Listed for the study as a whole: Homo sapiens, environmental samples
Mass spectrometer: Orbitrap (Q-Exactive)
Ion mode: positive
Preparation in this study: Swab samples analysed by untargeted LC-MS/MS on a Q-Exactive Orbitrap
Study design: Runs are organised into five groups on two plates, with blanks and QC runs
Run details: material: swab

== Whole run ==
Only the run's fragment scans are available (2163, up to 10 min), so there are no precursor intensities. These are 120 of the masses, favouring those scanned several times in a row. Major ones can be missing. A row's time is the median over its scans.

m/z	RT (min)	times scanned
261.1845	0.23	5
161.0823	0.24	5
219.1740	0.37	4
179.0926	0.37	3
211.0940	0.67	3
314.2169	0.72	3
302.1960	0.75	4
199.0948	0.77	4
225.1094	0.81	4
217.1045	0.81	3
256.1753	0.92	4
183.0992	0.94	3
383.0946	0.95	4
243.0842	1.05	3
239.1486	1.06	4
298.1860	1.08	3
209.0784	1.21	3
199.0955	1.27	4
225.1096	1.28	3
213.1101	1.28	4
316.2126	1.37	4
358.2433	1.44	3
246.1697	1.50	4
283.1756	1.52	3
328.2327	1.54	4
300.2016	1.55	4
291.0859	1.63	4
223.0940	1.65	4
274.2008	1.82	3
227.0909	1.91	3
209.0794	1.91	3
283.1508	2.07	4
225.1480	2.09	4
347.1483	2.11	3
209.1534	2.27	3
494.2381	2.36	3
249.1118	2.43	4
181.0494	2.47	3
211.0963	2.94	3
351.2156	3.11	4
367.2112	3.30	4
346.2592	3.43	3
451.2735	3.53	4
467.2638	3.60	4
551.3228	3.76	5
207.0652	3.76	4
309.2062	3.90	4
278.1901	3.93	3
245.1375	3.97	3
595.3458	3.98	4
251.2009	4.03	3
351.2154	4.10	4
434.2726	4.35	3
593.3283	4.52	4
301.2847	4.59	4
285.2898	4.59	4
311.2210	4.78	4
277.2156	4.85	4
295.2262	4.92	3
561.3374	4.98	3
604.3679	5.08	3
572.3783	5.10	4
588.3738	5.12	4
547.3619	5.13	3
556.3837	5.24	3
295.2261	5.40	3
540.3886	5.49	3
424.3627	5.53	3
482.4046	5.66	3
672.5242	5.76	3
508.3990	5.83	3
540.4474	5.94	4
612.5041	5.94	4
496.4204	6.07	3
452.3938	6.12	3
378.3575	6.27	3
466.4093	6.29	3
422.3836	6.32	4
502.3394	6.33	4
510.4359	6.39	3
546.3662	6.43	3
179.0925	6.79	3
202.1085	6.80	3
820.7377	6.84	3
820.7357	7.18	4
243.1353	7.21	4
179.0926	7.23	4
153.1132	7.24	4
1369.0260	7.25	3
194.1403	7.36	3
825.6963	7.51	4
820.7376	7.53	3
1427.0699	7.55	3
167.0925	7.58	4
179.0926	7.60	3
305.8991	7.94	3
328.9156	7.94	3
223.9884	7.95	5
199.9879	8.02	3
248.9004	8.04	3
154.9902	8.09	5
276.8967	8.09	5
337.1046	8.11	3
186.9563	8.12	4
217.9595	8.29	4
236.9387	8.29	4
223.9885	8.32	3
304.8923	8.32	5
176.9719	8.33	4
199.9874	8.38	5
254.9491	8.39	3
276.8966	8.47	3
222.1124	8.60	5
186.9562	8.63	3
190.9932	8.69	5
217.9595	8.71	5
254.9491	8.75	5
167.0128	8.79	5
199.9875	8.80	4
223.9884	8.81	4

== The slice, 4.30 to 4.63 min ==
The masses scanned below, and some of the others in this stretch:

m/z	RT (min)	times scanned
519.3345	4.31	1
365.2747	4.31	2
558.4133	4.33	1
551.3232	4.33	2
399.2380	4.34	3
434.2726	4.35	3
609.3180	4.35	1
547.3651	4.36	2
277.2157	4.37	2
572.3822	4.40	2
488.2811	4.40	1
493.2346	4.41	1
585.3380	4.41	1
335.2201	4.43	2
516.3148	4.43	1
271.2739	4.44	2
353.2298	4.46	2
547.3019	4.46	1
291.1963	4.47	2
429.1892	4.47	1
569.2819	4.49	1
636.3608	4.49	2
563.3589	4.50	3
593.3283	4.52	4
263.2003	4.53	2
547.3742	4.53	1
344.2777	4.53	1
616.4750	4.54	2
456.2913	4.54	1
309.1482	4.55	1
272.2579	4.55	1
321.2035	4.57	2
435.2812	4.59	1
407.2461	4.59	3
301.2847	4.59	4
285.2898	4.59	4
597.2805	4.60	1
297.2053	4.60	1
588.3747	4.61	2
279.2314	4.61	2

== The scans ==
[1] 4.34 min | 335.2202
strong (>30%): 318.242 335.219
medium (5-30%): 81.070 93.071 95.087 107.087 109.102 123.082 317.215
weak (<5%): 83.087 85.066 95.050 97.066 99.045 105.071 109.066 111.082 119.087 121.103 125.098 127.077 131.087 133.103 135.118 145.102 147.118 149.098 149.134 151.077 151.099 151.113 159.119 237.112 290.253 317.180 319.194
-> Low-mass fragments fit 145.102 C11H13+, 81.070 C6H9+.

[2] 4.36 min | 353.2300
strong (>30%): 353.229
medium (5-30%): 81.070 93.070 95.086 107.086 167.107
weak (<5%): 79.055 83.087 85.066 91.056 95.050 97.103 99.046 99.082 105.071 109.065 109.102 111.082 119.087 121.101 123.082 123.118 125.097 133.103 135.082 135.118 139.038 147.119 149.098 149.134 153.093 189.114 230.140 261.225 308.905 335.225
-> Low-mass fragments fit 121.101 C9H13+, 107.086 C8H11+, 95.086 C7H11+, 93.070 C7H9+, 81.070 C6H9+.

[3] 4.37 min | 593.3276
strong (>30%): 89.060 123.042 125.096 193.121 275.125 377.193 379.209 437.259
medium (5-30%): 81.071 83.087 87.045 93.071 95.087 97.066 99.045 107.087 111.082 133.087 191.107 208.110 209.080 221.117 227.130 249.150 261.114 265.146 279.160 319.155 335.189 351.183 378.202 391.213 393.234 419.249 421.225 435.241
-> Low-mass fragments fit 125.096 C8H13O+, 89.060 C4H9O2+. Commonly read as 89.060 (polyethylene glycol unit), though other structures fit.

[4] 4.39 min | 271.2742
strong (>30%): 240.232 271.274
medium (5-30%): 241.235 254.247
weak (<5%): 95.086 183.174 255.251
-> Peaks explained: 254.247 C16H32NO+, 240.232 C15H30NO+. [M+H]+ of C16H34N2O; a weak lead is N-[3-(methylamino)propyl]dodecanamide, CCCCCCCCCCCC(=O)NCCCNC or something close to it.

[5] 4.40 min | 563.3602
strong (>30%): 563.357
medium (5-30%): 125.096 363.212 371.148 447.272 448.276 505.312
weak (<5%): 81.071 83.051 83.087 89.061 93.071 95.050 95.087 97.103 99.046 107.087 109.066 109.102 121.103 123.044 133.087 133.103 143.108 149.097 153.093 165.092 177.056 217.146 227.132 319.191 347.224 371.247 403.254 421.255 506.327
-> Best ion formula, uncertain: C32H51O8+. A better scan would help confirm this.

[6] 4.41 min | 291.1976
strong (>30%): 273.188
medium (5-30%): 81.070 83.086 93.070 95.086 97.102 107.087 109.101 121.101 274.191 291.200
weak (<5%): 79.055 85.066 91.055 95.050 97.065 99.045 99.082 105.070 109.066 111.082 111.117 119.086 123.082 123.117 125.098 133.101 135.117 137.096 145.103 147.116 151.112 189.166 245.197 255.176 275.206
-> Tentative formulas, best first: C15H31O3S+, score 0.16. Precursor loses H2O to 273.188. Low-mass fragments fit 121.101 C9H13+, 97.102 C7H13+, 95.086 C7H11+, 83.086 C6H11+, 81.070 C6H9+.

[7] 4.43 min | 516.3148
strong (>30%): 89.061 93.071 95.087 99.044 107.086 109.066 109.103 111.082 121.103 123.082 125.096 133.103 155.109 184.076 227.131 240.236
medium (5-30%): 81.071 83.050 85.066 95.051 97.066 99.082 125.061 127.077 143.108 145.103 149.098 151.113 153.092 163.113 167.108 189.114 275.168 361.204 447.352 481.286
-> Low-mass fragments fit 125.096 C8H13O+, 107.086 C8H11+, 99.044 C5H7O2+.

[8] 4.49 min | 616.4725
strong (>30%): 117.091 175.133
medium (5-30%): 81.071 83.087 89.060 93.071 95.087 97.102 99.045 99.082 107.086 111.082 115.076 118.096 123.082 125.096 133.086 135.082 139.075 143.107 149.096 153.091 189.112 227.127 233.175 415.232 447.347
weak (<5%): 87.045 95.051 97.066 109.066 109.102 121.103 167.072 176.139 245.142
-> Low-mass fragments fit 125.096 C8H13O+, 117.091 C6H13O2+, 115.076 C6H11O2+, 97.102 C7H13+, 89.060 C4H9O2+.

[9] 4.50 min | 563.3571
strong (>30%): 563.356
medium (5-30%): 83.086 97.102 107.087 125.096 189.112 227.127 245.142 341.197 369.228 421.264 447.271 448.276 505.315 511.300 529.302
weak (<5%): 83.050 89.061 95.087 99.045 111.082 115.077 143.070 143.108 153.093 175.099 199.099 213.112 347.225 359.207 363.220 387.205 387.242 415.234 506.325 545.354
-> Best ion formula, uncertain: C32H51O8+. A better scan would help confirm this.

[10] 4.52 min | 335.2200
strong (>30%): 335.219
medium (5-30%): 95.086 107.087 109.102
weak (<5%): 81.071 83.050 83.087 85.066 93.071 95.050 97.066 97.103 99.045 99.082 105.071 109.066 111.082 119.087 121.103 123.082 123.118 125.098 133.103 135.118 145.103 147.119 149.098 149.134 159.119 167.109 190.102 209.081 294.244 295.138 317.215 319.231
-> Low-mass fragments fit 109.102 C8H13+, 95.086 C7H11+, 81.071 C6H9+.

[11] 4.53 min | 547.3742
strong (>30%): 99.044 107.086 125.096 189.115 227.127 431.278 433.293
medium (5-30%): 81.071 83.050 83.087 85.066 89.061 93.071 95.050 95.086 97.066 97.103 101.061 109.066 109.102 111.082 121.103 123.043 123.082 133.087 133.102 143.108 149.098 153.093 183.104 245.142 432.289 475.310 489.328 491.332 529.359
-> Low-mass fragments fit 125.096 C8H13O+, 107.086 C8H11+, 99.044 C5H7O2+, 95.086 C7H11+.

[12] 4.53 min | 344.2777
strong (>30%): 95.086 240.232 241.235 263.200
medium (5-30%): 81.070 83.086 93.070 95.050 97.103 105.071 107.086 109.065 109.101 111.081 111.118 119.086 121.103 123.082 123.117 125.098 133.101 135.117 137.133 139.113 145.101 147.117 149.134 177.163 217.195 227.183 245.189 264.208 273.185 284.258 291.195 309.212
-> Assigned ions: 263.200 C17H27O2+, 240.232 C15H30NO+. Best ion formula, uncertain: C19H38NO4+.

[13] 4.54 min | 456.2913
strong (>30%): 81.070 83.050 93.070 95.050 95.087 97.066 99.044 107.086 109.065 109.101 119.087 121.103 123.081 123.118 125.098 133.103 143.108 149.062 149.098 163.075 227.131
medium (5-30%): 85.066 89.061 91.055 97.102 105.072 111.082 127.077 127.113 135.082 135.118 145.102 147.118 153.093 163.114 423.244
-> Best ion formula, uncertain: C22H43NNaO7+. This ion alone may not settle the call.

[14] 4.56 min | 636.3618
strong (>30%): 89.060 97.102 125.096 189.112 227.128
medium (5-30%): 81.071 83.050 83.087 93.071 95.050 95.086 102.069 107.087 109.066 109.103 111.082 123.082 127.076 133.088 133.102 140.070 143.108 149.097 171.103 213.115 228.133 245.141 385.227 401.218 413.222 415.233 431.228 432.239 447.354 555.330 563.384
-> Assigned ions: 227.128 C12H19O4+, 189.112 C9H17O4+, 125.096 C8H13O+. Best ion formula, uncertain: C30H54NO13+.

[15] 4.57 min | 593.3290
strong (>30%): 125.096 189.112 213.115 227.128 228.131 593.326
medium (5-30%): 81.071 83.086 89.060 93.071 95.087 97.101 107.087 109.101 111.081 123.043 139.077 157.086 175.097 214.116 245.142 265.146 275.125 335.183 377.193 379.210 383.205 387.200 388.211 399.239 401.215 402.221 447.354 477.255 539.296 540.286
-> Low-mass fragments fit 125.096 C8H13O+, 111.081 C7H11O+, 97.101 C7H13+, 89.060 C4H9O2+, 83.086 C6H11+. Commonly read as 89.060 (polyethylene glycol unit), though other structures fit.

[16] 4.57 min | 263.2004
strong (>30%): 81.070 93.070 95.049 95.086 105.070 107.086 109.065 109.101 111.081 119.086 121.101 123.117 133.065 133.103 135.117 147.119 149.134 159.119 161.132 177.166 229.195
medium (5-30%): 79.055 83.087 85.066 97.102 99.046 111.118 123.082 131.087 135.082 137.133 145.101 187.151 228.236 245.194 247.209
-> Composition C17H27O2+; not identified further.

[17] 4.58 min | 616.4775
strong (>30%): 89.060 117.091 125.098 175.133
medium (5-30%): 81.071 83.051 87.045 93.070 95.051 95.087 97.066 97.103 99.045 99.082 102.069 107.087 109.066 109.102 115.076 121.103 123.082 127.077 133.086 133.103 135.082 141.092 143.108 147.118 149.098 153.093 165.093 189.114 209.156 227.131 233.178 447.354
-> Assigned ions: 175.133 C9H19O3+, 117.091 C6H13O2+, 115.076 C6H11O2+, 93.070 C7H9+. Best ion formula, uncertain: C34H66NO8+.

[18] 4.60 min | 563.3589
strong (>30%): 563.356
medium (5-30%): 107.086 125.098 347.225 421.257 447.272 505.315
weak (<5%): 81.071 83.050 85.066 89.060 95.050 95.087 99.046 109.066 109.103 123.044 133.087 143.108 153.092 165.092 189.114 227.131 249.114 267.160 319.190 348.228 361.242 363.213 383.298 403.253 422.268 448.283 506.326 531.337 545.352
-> Best ion formula, uncertain: C32H51O8+. A better scan would help confirm this.

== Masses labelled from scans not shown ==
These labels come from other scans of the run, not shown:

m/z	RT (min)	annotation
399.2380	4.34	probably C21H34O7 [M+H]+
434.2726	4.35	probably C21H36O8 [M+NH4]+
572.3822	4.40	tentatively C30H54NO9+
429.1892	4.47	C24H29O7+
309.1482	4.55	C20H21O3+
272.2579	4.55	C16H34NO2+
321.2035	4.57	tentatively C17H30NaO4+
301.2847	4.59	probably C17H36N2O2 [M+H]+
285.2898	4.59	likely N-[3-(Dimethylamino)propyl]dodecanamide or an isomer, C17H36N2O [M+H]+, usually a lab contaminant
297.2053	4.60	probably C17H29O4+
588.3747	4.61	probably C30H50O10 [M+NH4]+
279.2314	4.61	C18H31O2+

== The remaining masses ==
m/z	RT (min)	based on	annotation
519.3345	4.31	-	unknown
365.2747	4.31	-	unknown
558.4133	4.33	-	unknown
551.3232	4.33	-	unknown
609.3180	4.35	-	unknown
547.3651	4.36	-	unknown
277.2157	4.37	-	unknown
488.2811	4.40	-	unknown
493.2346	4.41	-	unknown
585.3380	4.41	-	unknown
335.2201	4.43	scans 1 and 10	unknown
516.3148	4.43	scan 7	unknown
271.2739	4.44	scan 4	tentatively N-[3-(methylamino)propyl]dodecanamide or an isomer, C16H34N2O [M+H]+, usually a lab contaminant
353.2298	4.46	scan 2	unknown
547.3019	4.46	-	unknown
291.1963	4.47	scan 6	unknown
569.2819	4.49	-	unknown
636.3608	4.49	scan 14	tentatively C30H54NO13+
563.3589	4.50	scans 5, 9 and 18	tentatively C32H51O8+
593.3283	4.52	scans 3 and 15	unknown
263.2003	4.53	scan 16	C17H27O2+
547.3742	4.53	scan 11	unknown
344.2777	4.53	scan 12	tentatively C19H38NO4+
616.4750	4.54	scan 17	tentatively C34H66NO8+
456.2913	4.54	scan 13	tentatively C22H43NNaO7+
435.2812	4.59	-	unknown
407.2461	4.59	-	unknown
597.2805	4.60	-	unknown